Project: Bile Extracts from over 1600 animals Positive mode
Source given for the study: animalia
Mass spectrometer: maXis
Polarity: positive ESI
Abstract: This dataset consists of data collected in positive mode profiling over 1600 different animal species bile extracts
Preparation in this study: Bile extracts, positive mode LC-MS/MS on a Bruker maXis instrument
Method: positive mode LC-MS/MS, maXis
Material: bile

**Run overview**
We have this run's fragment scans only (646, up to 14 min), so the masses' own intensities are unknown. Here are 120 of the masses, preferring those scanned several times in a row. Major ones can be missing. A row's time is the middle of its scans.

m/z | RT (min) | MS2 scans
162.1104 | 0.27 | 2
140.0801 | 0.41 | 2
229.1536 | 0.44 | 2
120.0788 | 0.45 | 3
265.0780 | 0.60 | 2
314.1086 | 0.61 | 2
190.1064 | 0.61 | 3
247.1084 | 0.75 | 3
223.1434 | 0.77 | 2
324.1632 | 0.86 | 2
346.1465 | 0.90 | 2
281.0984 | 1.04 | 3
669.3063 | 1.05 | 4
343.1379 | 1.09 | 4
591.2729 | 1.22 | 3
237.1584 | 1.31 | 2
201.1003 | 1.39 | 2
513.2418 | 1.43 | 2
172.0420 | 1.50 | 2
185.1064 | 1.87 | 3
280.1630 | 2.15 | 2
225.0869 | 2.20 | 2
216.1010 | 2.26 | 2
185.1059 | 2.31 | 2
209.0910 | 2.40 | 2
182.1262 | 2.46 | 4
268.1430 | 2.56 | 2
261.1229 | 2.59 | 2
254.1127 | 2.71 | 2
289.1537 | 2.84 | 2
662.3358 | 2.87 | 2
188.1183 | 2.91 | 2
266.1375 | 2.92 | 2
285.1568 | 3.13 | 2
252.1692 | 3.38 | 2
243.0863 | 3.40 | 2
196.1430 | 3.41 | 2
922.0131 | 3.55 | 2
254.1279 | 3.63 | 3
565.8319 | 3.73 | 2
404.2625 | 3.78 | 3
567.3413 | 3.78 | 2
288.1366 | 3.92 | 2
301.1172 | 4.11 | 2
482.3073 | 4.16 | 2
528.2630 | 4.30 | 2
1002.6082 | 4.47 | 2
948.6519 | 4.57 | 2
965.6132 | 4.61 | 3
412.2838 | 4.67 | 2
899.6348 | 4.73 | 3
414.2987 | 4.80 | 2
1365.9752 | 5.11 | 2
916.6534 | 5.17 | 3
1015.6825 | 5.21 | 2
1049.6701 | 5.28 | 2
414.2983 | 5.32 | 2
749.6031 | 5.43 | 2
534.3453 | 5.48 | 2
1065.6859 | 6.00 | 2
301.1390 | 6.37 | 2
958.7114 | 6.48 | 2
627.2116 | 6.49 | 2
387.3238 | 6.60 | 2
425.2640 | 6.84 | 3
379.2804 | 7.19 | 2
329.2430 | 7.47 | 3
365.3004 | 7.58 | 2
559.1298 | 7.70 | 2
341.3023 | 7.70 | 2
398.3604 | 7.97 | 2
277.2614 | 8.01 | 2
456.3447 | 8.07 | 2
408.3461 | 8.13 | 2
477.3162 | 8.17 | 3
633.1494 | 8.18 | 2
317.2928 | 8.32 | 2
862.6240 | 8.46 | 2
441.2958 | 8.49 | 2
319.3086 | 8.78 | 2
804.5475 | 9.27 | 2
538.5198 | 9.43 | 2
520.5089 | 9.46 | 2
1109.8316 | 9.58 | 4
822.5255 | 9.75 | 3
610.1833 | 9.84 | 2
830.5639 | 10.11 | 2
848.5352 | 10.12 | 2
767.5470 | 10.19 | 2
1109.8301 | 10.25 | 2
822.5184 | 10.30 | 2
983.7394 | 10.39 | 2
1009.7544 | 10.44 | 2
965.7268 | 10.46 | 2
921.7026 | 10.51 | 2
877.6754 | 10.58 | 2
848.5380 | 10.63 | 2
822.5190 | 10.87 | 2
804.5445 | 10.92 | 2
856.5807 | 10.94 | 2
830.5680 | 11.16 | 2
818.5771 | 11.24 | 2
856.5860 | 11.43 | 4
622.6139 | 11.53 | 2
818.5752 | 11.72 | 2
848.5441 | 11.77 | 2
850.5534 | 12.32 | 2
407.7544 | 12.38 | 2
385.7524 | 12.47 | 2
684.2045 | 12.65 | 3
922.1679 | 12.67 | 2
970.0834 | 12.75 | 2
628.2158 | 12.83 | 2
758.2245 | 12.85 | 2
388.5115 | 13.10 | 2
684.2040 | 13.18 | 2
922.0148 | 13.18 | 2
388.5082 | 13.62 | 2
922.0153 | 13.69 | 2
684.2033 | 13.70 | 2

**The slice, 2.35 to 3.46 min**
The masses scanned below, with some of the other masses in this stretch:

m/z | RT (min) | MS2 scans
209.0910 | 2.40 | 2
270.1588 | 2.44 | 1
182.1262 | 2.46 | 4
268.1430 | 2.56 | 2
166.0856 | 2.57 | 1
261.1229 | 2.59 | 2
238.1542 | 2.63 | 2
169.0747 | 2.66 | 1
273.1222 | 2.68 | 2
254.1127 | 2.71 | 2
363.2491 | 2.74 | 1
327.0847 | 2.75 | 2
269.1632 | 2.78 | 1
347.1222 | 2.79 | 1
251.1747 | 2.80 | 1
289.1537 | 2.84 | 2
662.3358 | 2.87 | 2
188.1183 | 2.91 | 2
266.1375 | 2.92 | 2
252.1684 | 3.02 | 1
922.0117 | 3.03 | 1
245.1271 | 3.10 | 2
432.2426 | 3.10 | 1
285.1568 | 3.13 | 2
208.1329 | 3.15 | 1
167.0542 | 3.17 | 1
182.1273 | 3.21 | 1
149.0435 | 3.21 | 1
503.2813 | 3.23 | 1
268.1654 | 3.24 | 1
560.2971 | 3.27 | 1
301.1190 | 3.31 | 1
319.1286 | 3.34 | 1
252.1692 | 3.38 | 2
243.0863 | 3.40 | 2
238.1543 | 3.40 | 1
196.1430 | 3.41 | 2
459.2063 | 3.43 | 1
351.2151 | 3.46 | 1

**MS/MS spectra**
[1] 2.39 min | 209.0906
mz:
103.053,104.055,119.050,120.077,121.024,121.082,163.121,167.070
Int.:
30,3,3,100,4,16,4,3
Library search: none. Candidate ion formulas, none certain: C10H13N2O3+ 0.49.

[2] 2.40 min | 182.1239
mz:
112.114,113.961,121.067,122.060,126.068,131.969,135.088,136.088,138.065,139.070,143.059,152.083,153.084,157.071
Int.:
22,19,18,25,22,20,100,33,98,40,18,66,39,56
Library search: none. No formula scored well.

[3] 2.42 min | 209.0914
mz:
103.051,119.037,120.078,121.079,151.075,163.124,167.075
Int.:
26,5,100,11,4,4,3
C10H13N2O3+; most likely C10H12N2O3 as [M+H]+. No structure assigned.

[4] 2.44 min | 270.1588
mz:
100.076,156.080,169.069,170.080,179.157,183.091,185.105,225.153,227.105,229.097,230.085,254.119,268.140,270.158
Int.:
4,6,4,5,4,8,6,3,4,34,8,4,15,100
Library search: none. No formula scored well. Low-mass fragments fit 156.080 C11H10N+, 100.076 C5H10NO+.

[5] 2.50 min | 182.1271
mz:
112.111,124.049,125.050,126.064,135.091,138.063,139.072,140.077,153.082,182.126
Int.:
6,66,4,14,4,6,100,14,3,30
C9H16N3O+; most likely C9H15N3O as [M+H]+. No structure assigned.
Fragment ions: 182.126 precursor; 135.091 C8H11N2+; 126.064 C5H8N3O+; 124.049 C5H6N3O+; 112.111 C7H14N+

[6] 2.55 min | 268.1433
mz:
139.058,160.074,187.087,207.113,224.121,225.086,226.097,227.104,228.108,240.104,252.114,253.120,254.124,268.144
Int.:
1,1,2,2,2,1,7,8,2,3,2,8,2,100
C16H18N3O+; most likely C16H17N3O as [M+H]+. No structure assigned.
Fragment ions: 226.097 C13H12N3O+; 187.087 C11H11N2O+; 160.074 C10H10NO+

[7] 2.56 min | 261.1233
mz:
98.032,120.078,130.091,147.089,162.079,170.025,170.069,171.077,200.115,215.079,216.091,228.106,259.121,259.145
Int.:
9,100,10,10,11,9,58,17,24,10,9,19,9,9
Best ion formula, uncertain: C14H17N2O3+.
Fragment ions: 215.079 C12H11N2O2+
Structure candidates for C14H16N2O3 [M+H]+, most likely first: 0.11 cyclo(Phe-4-Hyp), O=C1C(Cc2ccccc2)N=C(O)C2CC(O)CN12; 0.89 none of these

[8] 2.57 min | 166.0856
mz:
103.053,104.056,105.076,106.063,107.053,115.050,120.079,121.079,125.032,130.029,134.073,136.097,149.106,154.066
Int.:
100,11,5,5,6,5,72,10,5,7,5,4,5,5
Best ion formula, uncertain: C9H12NO2+. This scan alone may not settle the call.
Fragment ions: 120.079 C8H10N+; 106.063 C7H8N+; 103.053 C8H7+

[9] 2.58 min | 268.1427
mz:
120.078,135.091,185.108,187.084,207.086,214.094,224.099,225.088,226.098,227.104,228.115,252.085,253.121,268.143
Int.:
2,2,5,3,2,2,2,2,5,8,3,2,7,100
Best ion formula, uncertain: C16H18N3O+. This scan alone may not settle the call.

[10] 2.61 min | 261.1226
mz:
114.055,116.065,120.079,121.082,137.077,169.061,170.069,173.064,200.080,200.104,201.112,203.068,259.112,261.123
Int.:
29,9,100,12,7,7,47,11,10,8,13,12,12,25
C14H17N2O3+; most likely C14H16N2O3 as [M+H]+. No structure assigned.
Fragment ions: 261.123 precursor; 203.068 C12H11O3+; 120.079 C8H10N+; 114.055 C5H8NO2+
Structure candidates for C14H16N2O3 [M+H]+, most likely first: 0.37 cyclo(Phe-4-Hyp), O=C1C(Cc2ccccc2)N=C(O)C2CC(O)CN12; 0.03 cyclo(-L-Phe-D-6-Hyp), O=C1C(Cc2ccccc2)N=C(O)C2(O)CCCN12; 0.60 none of these

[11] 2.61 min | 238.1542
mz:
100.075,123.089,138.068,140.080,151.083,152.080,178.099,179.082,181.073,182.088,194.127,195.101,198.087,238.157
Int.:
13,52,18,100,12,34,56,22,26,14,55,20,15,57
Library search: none. Candidate ion formulas, none certain: C12H20N3O2+ 0.82. Under C12H20N3O2+: assigned ions: 194.127 C10H16N3O+, 179.082 C9H11N2O2+, 152.080 C7H10N3O+, 140.080 C6H10N3O+, 100.075 C5H10NO+. Precursor loses C3H9N to 179.082.

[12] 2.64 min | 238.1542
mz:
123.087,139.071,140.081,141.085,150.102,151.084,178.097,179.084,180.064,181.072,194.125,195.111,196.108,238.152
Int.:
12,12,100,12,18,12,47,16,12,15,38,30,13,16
Best ion formula, uncertain: C12H20N3O2+.
Fragment ions: 238.152 precursor; 196.108 C9H14N3O2+; 195.111 C10H15N2O2+; 178.097 C9H12N3O+; 151.084 C8H11N2O+; 150.102 C8H12N3+; 140.081 C6H10N3O+

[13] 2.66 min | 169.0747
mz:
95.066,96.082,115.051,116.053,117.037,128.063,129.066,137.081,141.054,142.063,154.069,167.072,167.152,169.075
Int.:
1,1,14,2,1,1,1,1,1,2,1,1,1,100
Ion formula C11H9N2+; adduct and structure open. This scan alone may not settle the call.

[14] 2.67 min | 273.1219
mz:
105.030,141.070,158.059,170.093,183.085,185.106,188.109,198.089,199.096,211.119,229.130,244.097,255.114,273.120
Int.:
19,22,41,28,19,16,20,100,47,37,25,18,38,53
Best ion formula, uncertain: C15H17N2O3+. This scan alone may not settle the call.
Fragment ions: 273.120 precursor; 244.097 C14H14NO3+; 229.130 C14H17N2O+; 198.089 C13H12NO+; 185.106 C12H13N2+; 158.059 C10H8NO+; 141.070 C11H9+; 105.030 C2H5N2O3+

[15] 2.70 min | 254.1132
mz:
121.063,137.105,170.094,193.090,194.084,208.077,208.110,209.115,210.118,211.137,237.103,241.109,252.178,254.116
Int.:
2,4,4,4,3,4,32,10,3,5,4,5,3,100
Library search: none. Candidate ion formulas, none certain: C9H21NO5P+ 0.17.

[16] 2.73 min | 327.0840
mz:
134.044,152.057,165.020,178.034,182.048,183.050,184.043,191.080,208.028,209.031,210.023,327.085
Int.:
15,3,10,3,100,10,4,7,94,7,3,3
C11H15N6O4S+; most likely C11H14N6O4S as [M+H]+. No structure assigned.
Fragment ions: 327.085 precursor; 208.028 C7H6N5OS+; 184.043 C8H10NO2S+; 165.020 C5H9O4S+; 134.044 C4H8NO4+
Structure candidates for C11H14N6O4S [M+H]+, most likely first: 0.50 CSc1nc(NC(=O)NC(C(=O)O)C(C)O)c2[nH]cnc2n1; 0.50 none of these

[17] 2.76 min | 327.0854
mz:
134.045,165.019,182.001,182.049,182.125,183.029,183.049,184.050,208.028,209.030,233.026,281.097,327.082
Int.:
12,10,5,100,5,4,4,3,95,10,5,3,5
C11H15N6O4S+; most likely C11H14N6O4S as [M+H]+. No structure assigned.
Fragment ions: 327.082 precursor; 208.028 C7H6N5OS+; 182.049 C6H8N5S+; 182.001 C6H4N3O2S+
Structure candidates for C11H14N6O4S [M+H]+, most likely first: 0.50 CSc1nc(NC(=O)NC(C(=O)O)C(C)O)c2[nH]cnc2n1; 0.50 none of these

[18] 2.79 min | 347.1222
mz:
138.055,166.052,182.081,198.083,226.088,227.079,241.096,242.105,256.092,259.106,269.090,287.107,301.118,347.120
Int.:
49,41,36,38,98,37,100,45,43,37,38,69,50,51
Best ion formula, uncertain: C17H19N2O6+.
Fragment ions: 347.120 precursor; 301.118 C16H17N2O4+; 269.090 C15H13N2O3+; 259.106 C14H15N2O3+; 241.096 C14H13N2O2+; 227.079 C13H11N2O2+; 182.081 C9H12NO3+; 138.055 C7H8NO2+

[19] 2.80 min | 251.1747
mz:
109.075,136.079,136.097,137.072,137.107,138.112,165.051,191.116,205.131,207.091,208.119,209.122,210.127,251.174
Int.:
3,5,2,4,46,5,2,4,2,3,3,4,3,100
Best ion formula, uncertain: C14H23N2O2+.
Fragment ions: 251.174 precursor; 205.131 C12H17N2O+; 191.116 C11H15N2O+; 137.107 C8H13N2+; 109.075 C6H9N2+

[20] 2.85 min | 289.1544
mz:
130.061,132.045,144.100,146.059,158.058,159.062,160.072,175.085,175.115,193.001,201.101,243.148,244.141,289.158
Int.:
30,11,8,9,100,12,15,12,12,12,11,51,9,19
C16H21N2O3+; most likely C16H20N2O3 as [M+H]+. No structure assigned. Class: Carboxylic acids and derivatives.
Fragment ions: 243.148 C15H19N2O+; 201.101 C12H13N2O+; 175.085 C10H11N2O+; 158.058 C10H8NO+; 146.059 C9H8NO+; 144.100 C7H14NO2+
Structure candidates for C16H20N2O3 [M+H]+, most likely first: 0.18 CC(C)CC1NC(C(=O)O)CC12C(=O)Nc1ccccc12 (in silico); 0.82 none of these

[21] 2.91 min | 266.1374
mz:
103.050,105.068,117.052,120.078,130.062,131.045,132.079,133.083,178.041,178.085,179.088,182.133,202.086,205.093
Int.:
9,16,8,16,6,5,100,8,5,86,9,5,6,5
Ion formula C14H20NO4+; adduct and structure open. Class: Carboxylic acids and derivatives.
Fragment ions: 202.086 C12H12NO2+; 178.085 C10H12NO2+; 132.079 C9H10N+; 105.068 C8H9+

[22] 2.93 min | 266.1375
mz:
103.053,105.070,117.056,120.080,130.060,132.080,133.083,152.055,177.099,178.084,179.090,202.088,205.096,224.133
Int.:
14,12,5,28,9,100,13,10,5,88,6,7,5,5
Ion formula C14H20NO4+; adduct and structure open. Class: Carboxylic acids and derivatives.
Fragment ions: 178.084 C10H12NO2+; 132.080 C9H10N+; 120.080 C8H10N+; 105.070 C8H9+; 103.053 C8H7+

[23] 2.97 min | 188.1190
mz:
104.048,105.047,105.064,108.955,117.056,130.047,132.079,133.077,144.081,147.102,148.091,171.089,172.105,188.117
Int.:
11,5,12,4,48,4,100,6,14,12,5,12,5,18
Best ion formula, uncertain: C11H14N3+. This scan alone may not settle the call.
Fragment ions: 188.117 precursor; 171.089 C11H11N2+; 132.079 C9H10N+; 104.048 C7H6N+

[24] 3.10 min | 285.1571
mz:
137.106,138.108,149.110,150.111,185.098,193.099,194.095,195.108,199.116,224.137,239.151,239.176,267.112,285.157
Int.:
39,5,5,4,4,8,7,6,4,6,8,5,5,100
C17H21N2O2+; most likely C17H20N2O2 as [M+H]+. No structure assigned. This scan alone may not settle the call.
Fragment ions: 285.157 precursor; 239.151 C16H19N2+; 194.095 C14H12N+; 193.099 C15H13+; 137.106 C8H13N2+

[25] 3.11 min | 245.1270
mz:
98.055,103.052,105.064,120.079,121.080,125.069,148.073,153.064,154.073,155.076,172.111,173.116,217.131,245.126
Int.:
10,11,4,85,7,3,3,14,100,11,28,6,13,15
Ion formula C14H17N2O2+; adduct and structure open. Class: Carboxylic acids and derivatives.
Fragment ions: 245.126 precursor; 217.131 C13H17N2O+; 172.111 C12H14N+; 153.064 C7H9N2O2+; 120.079 C8H10N+

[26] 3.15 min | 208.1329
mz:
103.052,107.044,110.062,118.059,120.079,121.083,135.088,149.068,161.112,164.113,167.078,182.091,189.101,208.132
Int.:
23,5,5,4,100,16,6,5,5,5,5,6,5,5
Ion formula C12H18NO2+; adduct and structure open.
Fragment ions: 208.132 precursor; 120.079 C8H10N+

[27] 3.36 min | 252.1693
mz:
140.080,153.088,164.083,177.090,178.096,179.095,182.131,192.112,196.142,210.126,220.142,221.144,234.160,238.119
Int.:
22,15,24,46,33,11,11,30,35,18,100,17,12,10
C13H22N3O2+; most likely C13H21N3O2 as [M+H]+. No structure assigned.
Fragment ions: 234.160 C13H20N3O+; 220.142 C12H18N3O+; 196.142 C10H18N3O+; 192.112 C10H14N3O+; 178.096 C9H12N3O+; 177.090 C11H13O2+; 140.080 C6H10N3O+

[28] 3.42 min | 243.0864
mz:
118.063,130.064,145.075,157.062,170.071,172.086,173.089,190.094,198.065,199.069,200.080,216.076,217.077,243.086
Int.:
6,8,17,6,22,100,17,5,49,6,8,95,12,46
Level 2: lumichrome | C12H10N4O2 | [M+H]+ | Cc1cc2nc3[nH]c(=O)[nH]c(=O)c3nc2cc1C.
Fragment ions: 243.086 precursor; 216.076 C11H10N3O2+; 200.080 C11H10N3O+; 198.065 C11H8N3O+; 172.086 C10H10N3+; 170.071 C10H8N3+; 145.075 C9H9N2+; 130.064 C9H8N+

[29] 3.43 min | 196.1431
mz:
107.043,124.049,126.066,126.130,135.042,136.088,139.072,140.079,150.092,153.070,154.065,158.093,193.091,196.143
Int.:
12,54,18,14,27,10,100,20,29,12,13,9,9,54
C10H18N3O+; most likely C10H17N3O as [M+H]+. No structure assigned. This scan alone may not settle the call.
Fragment ions: 196.143 precursor; 150.092 C9H12NO+; 126.066 C5H8N3O+; 124.049 C5H6N3O+
Structure candidates for C10H17N3O [M+H]+, most likely first: 0.14 CCCCCC=C1C(=O)NC(=N)N1C (in silico); 0.05 4-[[methyl(pentyl)amino]methylidene]-1H-imidazol-5-one, CCCCCN(C)C=C1N=CNC1=O; 0.03 2-amino-4-methyl-5-(3-methylbutyl)-1H-pyrimidin-6-one, Cc1nc(N)[nH]c(=O)c1CCC(C)C; 0.78 none of these

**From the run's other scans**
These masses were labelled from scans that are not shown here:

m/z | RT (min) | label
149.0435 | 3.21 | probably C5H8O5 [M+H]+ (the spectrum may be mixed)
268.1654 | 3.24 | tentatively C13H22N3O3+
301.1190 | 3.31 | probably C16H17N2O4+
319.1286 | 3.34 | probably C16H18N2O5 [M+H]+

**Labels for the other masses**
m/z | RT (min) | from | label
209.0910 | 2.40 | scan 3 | probably C10H12N2O3 [M+H]+
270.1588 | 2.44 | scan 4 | unknown
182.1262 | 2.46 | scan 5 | probably C9H15N3O [M+H]+
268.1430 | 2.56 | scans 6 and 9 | probably C16H17N3O [M+H]+
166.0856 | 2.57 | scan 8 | tentatively C9H12NO2+
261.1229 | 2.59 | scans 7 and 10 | probably C14H16N2O3 [M+H]+
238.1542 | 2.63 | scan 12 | tentatively C12H20N3O2+
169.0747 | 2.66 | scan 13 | probably C11H9N2+
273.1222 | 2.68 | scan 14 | tentatively C15H17N2O3+
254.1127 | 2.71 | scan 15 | unknown
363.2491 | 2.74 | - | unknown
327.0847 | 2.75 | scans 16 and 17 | probably C11H14N6O4S [M+H]+
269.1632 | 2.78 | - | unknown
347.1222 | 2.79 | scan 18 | tentatively C17H19N2O6+
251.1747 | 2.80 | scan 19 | tentatively C14H23N2O2+
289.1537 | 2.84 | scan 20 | probably C16H20N2O3 [M+H]+
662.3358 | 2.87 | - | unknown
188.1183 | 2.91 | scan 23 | tentatively C11H14N3+
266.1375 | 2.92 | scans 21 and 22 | C14H20NO4+
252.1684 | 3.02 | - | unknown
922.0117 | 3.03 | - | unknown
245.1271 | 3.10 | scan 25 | C14H17N2O2+
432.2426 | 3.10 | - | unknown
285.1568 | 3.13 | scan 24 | probably C17H20N2O2 [M+H]+
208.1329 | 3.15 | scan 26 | C12H18NO2+
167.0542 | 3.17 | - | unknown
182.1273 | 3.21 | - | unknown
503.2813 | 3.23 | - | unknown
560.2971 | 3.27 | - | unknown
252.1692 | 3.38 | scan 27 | probably C13H21N3O2 [M+H]+
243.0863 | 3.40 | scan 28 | putatively lumichrome, C12H10N4O2 [M+H]+
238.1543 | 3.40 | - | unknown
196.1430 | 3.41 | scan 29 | probably C10H17N3O [M+H]+
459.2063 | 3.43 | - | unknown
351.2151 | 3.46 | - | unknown